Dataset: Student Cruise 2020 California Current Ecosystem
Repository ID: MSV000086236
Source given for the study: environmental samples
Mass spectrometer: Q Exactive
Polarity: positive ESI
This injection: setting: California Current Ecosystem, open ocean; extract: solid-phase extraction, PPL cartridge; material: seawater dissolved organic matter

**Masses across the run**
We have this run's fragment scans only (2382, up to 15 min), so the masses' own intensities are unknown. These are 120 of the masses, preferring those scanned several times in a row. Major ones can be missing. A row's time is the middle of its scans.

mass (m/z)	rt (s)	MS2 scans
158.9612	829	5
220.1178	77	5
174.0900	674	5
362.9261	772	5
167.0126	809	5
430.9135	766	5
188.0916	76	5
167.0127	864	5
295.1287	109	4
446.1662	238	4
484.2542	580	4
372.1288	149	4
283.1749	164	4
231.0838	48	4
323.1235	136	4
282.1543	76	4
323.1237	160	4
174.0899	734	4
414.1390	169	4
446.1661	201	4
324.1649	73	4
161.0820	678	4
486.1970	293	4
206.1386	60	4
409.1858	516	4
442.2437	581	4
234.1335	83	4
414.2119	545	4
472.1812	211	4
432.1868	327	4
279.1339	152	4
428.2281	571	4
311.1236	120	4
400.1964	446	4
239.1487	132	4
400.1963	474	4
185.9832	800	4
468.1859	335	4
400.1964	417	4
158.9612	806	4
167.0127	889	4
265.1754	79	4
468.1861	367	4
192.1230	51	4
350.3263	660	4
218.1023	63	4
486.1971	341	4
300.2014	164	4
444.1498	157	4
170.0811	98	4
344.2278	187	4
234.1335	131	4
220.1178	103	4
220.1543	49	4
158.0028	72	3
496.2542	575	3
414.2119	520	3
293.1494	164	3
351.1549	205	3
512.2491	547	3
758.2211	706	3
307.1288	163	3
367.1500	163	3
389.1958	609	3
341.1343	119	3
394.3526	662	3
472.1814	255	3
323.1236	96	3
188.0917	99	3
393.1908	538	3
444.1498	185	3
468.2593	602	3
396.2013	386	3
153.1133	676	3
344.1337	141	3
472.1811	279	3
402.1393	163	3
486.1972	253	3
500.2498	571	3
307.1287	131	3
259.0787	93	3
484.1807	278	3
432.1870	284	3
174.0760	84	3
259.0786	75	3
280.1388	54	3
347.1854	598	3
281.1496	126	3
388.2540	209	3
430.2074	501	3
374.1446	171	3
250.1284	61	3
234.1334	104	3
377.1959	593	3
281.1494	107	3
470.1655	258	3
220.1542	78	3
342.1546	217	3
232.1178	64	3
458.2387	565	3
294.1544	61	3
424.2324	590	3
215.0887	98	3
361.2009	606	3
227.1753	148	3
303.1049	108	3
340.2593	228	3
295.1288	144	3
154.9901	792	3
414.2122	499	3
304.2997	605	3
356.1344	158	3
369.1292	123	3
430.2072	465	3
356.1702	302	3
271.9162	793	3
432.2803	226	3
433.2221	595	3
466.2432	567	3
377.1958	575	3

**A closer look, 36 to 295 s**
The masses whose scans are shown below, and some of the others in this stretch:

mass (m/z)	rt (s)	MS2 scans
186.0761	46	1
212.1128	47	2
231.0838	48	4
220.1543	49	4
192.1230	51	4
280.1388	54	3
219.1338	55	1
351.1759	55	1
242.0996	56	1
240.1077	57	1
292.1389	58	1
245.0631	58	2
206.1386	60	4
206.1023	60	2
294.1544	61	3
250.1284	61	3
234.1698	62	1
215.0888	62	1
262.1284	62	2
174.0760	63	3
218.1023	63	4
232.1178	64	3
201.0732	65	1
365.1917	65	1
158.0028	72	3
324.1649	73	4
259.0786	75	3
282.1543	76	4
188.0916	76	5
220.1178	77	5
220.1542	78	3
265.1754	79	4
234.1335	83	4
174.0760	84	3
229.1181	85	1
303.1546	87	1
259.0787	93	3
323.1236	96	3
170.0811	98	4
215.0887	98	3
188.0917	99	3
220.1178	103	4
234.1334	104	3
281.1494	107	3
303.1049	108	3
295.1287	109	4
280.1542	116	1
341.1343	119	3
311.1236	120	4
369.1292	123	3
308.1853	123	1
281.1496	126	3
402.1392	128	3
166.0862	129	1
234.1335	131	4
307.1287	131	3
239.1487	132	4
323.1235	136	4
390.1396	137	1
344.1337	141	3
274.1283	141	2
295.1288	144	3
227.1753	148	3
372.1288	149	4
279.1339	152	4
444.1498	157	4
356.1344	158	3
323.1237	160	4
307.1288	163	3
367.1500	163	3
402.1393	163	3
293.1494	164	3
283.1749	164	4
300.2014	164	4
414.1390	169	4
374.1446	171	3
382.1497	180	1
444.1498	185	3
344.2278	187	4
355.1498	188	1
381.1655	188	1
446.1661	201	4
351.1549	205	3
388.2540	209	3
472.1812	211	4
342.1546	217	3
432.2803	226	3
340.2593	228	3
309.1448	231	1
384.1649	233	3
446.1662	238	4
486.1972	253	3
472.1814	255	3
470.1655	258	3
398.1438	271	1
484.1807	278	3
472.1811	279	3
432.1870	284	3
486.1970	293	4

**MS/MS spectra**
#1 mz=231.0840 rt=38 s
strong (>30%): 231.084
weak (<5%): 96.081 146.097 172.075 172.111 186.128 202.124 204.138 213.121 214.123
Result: By mass alone: 96.081 C6H10N+. No formula scored well. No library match.

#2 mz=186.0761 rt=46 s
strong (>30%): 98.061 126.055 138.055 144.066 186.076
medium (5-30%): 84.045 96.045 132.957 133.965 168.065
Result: Ion formula C8H12NO4+; adduct and structure open. May be an in-source fragment.
Fragment ions:
186.076 C8H12NO4+ (precursor)
168.065 C8H10NO3+ loss of H2O
144.066 C6H10NO3+ loss of C2H2O
138.055 C7H8NO2+ loss of CH4O2
126.055 C6H8NO2+ loss of C2H4O2
98.061 C5H8NO+ loss of C3H4O3
96.045 C5H6NO+ loss of C3H6O3
84.045 C4H6NO+

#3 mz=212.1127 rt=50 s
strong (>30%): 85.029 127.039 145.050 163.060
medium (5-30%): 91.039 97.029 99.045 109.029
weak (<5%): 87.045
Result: [M+NH4]+ of C7H14O6; a weak lead is Methyl beta-galactoside, COC1OC(CO)C(O)C(O)C1O or something close to it. Likely class: Organooxygen compounds.
Fragment ions:
163.060 C6H11O5+
145.050 C6H9O4+
127.039 C6H7O3+
109.029 C6H5O2+
99.045 C5H7O2+
97.029 C5H5O2+
91.039 C3H7O3+
85.029 C4H5O2+

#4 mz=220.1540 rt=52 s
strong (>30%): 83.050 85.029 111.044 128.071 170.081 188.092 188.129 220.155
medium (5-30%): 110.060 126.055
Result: Likely formula C10H21NO4 ([M+H]+, ion C10H22NO4+).
Fragment ions:
220.155 C10H22NO4+ (precursor)
188.129 C9H18NO3+ loss of CH4O
111.044 C6H7O2+
110.060 C6H8NO+
85.029 C4H5O2+
83.050 C5H7O+

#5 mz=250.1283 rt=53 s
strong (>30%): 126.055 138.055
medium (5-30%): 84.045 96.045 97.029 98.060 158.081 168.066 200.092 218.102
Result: [M+H]+ of C10H19NO6; a weak lead is COC1OC(CO)C(OC)C(O)C1NC(C)=O or something close to it. Likely class: Organooxygen compounds.
Fragment ions:
218.102 C9H16NO5+ loss of CH4O
200.092 C9H14NO4+
168.066 C8H10NO3+
158.081 C7H12NO3+ loss of C3H8O3
138.055 C7H8NO2+
126.055 C6H8NO2+
98.060 C5H8NO+
97.029 C5H5O2+
96.045 C5H6NO+
84.045 C4H6NO+

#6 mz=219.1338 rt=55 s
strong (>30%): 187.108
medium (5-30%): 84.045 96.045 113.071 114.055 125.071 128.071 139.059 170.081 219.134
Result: Ion formula C9H19N2O4+; adduct and structure open.
Fragment ions:
219.134 C9H19N2O4+ (precursor)
187.108 C8H15N2O3+ loss of CH4O
170.081 C8H12NO3+
128.071 C6H10NO2+ loss of C3H9NO2
125.071 C6H9N2O+
114.055 C5H8NO2+
113.071 C5H9N2O+
96.045 C5H6NO+
84.045 C4H6NO+

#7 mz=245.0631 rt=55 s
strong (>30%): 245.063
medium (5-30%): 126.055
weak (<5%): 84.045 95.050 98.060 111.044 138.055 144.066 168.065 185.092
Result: Ion formula probably C8H14NaO7+. This ion alone may not settle the call.

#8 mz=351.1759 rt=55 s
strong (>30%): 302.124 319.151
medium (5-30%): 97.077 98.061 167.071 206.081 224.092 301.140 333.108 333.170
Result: Likely formula C14H26N2O8 ([M+H]+, ion C14H27N2O8+). Likely class: Organooxygen compounds.
Fragment ions:
319.151 C13H23N2O7+ loss of CH4O
302.124 C13H20NO7+
301.140 C13H21N2O6+
224.092 C11H14NO4+
206.081 C11H12NO3+
167.071 C9H11O3+
98.061 C5H8NO+
97.077 C5H9N2+

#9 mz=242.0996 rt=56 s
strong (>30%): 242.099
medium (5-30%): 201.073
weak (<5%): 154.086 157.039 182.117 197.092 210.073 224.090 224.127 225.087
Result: Precursor loses H2O to 224.090. No formula scored well. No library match.

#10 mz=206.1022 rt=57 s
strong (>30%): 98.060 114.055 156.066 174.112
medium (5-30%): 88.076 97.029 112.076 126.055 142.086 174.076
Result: Ion formula C8H16NO5+; adduct and structure open.
Fragment ions:
174.076 C7H12NO4+ loss of CH4O
156.066 C7H10NO3+
142.086 C7H12NO2+ loss of CH2O2 + H2O
126.055 C6H8NO2+
114.055 C5H8NO2+ loss of C3H8O3
112.076 C6H10NO+ loss of C2H6O4
98.060 C5H8NO+
97.029 C5H5O2+
88.076 C4H10NO+

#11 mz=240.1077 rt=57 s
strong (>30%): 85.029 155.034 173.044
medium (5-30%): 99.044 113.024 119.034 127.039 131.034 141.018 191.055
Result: Likely formula C8H14O7 ([M+NH4]+, ion C8H18NO7+).
Fragment ions:
191.055 C7H11O6+
173.044 C7H9O5+
155.034 C7H7O4+
141.018 C6H5O4+
131.034 C5H7O4+
127.039 C6H7O3+
119.034 C4H7O4+
113.024 C5H5O3+
99.044 C5H7O2+
85.029 C4H5O2+

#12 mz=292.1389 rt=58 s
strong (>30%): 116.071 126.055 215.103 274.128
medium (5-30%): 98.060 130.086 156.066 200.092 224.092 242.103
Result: Ion formula C12H22NO7+; adduct and structure open.
Fragment ions:
242.103 C11H16NO5+
224.092 C11H14NO4+
200.092 C9H14NO4+ loss of C3H8O3
156.066 C7H10NO3+
130.086 C6H12NO2+
126.055 C6H8NO2+
116.071 C5H10NO2+
98.060 C5H8NO+

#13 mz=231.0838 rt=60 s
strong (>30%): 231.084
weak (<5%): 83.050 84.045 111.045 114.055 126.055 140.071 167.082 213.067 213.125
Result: Ion formula probably C8H16NaO6+. This scan alone may not settle the call.

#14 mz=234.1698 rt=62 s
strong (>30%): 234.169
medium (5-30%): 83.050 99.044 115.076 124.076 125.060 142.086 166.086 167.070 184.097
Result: By mass alone: 115.076 C6H11O2+. No formula scored well. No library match.

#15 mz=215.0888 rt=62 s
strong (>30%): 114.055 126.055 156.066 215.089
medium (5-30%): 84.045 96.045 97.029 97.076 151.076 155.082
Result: Ion formula probably C8H16NaO5+. This scan alone may not settle the call. Much of the strong signal is not assigned to this ion.

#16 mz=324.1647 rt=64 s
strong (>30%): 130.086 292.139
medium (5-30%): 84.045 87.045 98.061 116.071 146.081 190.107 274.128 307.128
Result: Likely formula C13H25NO8 ([M+H]+, ion C13H26NO8+). Likely class: Organooxygen compounds.
Fragment ions:
190.107 C8H16NO4+
146.081 C6H12NO3+
130.086 C6H12NO2+
116.071 C5H10NO2+
98.061 C5H8NO+
87.045 C4H7O2+
84.045 C4H6NO+

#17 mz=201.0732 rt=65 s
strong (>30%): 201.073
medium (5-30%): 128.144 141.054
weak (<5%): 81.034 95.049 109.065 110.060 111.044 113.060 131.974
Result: Ion formula probably C7H14NaO5+. This scan alone may not settle the call.

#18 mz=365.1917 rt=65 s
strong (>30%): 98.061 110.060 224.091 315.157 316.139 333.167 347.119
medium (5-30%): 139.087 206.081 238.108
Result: Ion formula probably C15H29N2O8+.
Fragment ions:
333.167 C14H25N2O7+ loss of CH4O
238.108 C12H16NO4+
139.087 C7H11N2O+
110.060 C6H8NO+
98.061 C5H8NO+

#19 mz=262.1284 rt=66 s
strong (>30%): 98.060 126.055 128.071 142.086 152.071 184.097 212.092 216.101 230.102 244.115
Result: Likely formula C11H19NO6 ([M+H]+, ion C11H20NO6+).
Fragment ions:
212.092 C10H14NO4+
184.097 C9H14NO3+ loss of C2H6O3
152.071 C8H10NO2+
142.086 C7H12NO2+
128.071 C6H10NO2+
126.055 C6H8NO2+
98.060 C5H8NO+

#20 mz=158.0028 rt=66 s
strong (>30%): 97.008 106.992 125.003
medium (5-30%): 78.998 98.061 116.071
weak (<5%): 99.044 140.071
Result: No formula scored well. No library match.

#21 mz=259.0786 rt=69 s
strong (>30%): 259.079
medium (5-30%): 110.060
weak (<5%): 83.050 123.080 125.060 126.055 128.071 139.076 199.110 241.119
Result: By mass alone: 126.055 C6H8NO2+, 110.060 C6H8NO+, 83.050 C5H7O+. No formula scored well. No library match.

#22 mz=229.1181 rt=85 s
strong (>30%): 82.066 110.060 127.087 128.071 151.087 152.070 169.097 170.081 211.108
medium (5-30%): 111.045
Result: Ion formula C10H17N2O4+; adduct and structure open.
Candidates for C10H18N2O5 [M+H-H2O]+, with the chance of each:
CC(=O)NC1C(O)OC(C)C(O)C1NC(C)=O, p=5%
2,4-diacetamido-2,4,6-trideoxy-altrose, CC(=O)NC1C(C)OC(O)C(NC(C)=O)C1O, p=5%
none of these, p=90%
Fragment ions:
211.108 C10H15N2O3+ loss of H2O
170.081 C8H12NO3+ loss of C2H5NO
169.097 C8H13N2O2+ loss of C2H4O2
152.070 C8H10NO2+ loss of C2H7NO2
151.087 C8H11N2O+ loss of C2H6O3
128.071 C6H10NO2+
127.087 C6H11N2O+
111.045 C6H7O2+
110.060 C6H8NO+
82.066 C5H8N+

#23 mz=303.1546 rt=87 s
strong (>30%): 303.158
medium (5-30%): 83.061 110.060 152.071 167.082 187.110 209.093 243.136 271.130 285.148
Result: Likely formula C13H22N2O6 ([M+H]+, ion C13H23N2O6+).
Fragment ions:
303.158 C13H23N2O6+ (precursor)
271.130 C12H19N2O5+ loss of CH4O
243.136 C11H19N2O4+ loss of C2H4O2
209.093 C10H13N2O3+
167.082 C8H11N2O2+
152.071 C8H10NO2+
110.060 C6H8NO+
83.061 C4H7N2+

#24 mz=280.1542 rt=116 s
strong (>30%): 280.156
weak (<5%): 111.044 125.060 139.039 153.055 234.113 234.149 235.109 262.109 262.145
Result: Ion formula C15H22NO4+; adduct and structure open.
Fragment ions:
280.156 C15H22NO4+ (precursor)
262.145 C15H20NO3+ loss of H2O
234.149 C14H20NO2+ loss of CH2O2
234.113 C13H16NO3+ loss of C2H6O
153.055 C8H9O3+
139.039 C7H7O3+
125.060 C7H9O2+
111.044 C6H7O2+

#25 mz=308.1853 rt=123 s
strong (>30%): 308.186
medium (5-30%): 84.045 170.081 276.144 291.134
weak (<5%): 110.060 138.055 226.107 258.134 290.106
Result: Ion formula probably C17H26NO4+. This spectrum alone may not be enough to confirm it.
Fragment ions:
308.186 C17H26NO4+ (precursor)
226.107 C11H16NO4+ loss of C6H10
170.081 C8H12NO3+

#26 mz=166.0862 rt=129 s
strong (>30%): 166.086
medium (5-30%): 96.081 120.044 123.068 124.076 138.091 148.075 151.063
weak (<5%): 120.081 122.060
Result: Ion formula C9H12NO2+; adduct and structure open.
Fragment ions:
166.086 C9H12NO2+ (precursor)
151.063 C8H9NO2+•
148.075 C9H10NO+ loss of H2O
138.091 C8H12NO+ loss of CO
124.076 C7H10NO+ loss of C2H2O
123.068 C7H9NO+•
122.060 C7H8NO+ loss of C2H4O
120.081 C8H10N+ loss of CH2O2
120.044 C7H6NO+ loss of C2H6O
96.081 C6H10N+ loss of C3H2O2

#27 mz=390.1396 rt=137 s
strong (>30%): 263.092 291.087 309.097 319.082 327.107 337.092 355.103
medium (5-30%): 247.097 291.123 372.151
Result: Likely formula C16H20O10 ([M+NH4]+, ion C16H24NO10+).
Fragment ions:
355.103 C16H19O9+ loss of H2O + NH3
337.092 C16H17O8+ loss of 2 H2O + NH3
319.082 C16H15O7+
309.097 C15H17O7+
291.087 C15H15O6+
263.092 C14H15O5+
247.097 C14H15O4+

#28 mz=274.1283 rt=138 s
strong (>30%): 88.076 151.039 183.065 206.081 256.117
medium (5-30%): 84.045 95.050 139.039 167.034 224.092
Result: Ion formula C12H20NO6+; adduct and structure open.
Fragment ions:
224.092 C11H14NO4+
206.081 C11H12NO3+
183.065 C9H11O4+ loss of C3H9NO2
139.039 C7H7O3+
95.050 C6H7O+
88.076 C4H10NO+
84.045 C4H6NO+

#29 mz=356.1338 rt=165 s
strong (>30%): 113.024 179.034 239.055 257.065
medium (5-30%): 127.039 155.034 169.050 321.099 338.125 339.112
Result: Ion formula C16H22NO8+; adduct and structure open.
Fragment ions:
338.125 C16H20NO7+ loss of H2O
321.099 C16H17O7+ loss of H2O + NH3
239.055 C11H11O6+
179.034 C9H7O4+
169.050 C8H9O4+
155.034 C7H7O4+
127.039 C6H7O3+
113.024 C5H5O3+

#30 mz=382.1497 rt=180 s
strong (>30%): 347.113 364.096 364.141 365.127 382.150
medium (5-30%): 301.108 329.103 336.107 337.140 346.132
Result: Ion formula probably C18H24NO8+.

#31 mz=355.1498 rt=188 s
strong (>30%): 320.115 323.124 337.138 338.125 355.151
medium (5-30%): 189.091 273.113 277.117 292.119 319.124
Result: Ion formula C16H23N2O7+; adduct and structure open. This ion alone may not settle the call.
Fragment ions:
355.151 C16H23N2O7+ (precursor)
338.125 C16H20NO7+ loss of NH3
323.124 C15H19N2O6+ loss of CH4O
320.115 C16H18NO6+ loss of H2O + NH3
292.119 C15H18NO5+ loss of CH5NO2
189.091 C12H13O2+

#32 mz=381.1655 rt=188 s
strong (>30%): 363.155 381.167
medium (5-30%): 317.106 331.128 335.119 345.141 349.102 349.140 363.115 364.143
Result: Precursor loses CH4O to 349.140. No formula scored well. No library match.

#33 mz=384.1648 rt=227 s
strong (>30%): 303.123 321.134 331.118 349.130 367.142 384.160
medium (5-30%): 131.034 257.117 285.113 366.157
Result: Precursor loses H2O + NH3 to 349.130. No formula scored well. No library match.

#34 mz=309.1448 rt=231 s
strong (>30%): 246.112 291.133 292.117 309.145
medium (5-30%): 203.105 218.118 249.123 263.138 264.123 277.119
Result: Ion formula C15H21N2O5+; adduct and structure open.
Fragment ions:
309.145 C15H21N2O5+ (precursor)
277.119 C14H17N2O4+ loss of CH4O
246.112 C14H16NO3+ loss of CH5NO2
218.118 C13H16NO2+ loss of C2H5NO3

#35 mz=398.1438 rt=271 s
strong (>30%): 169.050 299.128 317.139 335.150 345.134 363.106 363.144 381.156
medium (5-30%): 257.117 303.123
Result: Ion formula C18H24NO9+; adduct and structure open.

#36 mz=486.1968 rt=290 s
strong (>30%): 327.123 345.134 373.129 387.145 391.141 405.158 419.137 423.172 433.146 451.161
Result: Likely formula C22H28O11 ([M+NH4]+, ion C22H32NO11+).
Fragment ions:
451.161 C22H27O10+ loss of H2O + NH3
391.141 C20H23O8+
387.145 C21H23O7+
373.129 C20H21O7+
345.134 C19H21O6+
327.123 C19H19O5+

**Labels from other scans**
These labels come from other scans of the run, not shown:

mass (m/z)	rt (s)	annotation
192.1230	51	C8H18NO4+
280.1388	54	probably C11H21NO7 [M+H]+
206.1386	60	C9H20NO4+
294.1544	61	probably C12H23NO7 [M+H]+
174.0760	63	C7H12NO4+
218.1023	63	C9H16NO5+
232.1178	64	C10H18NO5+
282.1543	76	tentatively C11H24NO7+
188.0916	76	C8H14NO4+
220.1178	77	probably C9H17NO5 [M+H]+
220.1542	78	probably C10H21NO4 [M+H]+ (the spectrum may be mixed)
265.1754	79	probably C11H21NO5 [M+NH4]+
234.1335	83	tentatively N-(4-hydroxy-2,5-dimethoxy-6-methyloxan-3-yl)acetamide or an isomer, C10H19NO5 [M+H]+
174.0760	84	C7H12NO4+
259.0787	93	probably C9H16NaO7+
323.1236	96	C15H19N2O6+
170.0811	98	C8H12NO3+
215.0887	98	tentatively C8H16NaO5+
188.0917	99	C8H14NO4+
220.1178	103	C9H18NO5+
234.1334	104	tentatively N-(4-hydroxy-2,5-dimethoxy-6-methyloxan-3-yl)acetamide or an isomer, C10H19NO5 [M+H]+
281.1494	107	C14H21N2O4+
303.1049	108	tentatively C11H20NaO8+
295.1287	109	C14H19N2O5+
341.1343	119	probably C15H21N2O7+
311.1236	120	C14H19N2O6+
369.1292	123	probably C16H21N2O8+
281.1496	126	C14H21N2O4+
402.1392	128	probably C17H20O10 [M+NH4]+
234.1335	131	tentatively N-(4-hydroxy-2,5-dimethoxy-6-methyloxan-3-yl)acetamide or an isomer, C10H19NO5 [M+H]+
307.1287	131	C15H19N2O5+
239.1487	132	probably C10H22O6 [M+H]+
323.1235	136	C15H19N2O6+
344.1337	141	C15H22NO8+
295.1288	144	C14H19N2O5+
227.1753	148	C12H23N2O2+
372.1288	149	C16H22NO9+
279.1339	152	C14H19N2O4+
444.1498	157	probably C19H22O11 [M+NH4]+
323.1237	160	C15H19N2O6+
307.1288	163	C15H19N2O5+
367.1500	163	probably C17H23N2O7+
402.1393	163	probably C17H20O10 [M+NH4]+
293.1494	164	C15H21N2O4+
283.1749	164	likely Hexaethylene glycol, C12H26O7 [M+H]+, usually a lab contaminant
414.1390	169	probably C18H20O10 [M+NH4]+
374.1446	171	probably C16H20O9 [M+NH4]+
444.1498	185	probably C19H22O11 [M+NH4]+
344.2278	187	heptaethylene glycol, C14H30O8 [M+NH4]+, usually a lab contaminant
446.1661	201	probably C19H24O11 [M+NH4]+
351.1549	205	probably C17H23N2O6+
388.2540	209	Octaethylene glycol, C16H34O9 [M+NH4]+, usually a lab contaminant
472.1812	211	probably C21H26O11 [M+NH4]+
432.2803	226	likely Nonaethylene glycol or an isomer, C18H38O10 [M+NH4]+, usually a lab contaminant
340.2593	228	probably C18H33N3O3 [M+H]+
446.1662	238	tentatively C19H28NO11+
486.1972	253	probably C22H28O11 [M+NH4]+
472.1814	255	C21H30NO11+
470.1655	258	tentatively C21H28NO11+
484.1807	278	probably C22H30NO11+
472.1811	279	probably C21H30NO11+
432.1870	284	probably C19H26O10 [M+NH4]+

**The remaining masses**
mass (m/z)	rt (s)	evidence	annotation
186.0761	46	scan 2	C8H12NO4+
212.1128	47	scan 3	tentatively Methyl beta-galactoside or an isomer, C7H14O6 [M+NH4]+
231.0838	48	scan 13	tentatively C8H16NaO6+
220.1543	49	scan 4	probably C10H21NO4 [M+H]+
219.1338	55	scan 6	C9H19N2O4+
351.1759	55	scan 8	probably C14H26N2O8 [M+H]+
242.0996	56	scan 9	unassigned
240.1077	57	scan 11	probably C8H14O7 [M+NH4]+
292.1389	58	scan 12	C12H22NO7+
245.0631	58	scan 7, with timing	probably [M+Na]+ of the molecule that gives 240.1077 (C8H14O7)
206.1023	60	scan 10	C8H16NO5+
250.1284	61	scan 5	tentatively COC1OC(CO)C(OC)C(O)C1NC(C)=O or an isomer, C10H19NO6 [M+H]+
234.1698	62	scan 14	unassigned
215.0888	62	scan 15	tentatively C8H16NaO5+ (the spectrum may be mixed)
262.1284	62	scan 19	probably C11H19NO6 [M+H]+
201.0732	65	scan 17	tentatively C7H14NaO5+
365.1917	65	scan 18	tentatively C15H29N2O8+
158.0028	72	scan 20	unassigned
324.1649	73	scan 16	probably C13H25NO8 [M+H]+
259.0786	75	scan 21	unassigned
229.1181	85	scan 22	C10H17N2O4+
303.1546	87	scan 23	probably C13H22N2O6 [M+H]+
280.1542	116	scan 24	C15H22NO4+
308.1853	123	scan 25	tentatively C17H26NO4+
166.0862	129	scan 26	C9H12NO2+
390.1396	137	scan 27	probably C16H20O10 [M+NH4]+
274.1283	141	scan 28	C12H20NO6+
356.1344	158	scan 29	C16H22NO8+
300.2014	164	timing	probably [M+NH4]+ of the molecule that gives 283.1749 (likely Hexaethylene glycol), usually a lab contaminant
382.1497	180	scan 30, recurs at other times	tentatively C18H24NO8+ (perhaps background, or a peak's tail)
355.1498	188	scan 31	probably C16H23N2O7+
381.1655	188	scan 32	unassigned
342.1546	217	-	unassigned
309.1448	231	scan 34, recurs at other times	C15H21N2O5+ (perhaps background, or a peak's tail)
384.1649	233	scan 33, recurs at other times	unassigned (perhaps background, or a peak's tail)
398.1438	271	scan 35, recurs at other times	probably C18H24NO9+ (perhaps background, or a peak's tail)
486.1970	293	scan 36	probably C22H28O11 [M+NH4]+

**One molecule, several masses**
- At 57 s, 2 masses probably come from one molecule, C8H14O7: 240.1077 [M+NH4]+ and 245.0631 [M+Na]+.
- At 164 s, 2 masses probably come from one molecule, likely Hexaethylene glycol (C12H26O7), usually a lab contaminant: 283.1749 [M+H]+ and 300.2014 [M+NH4]+.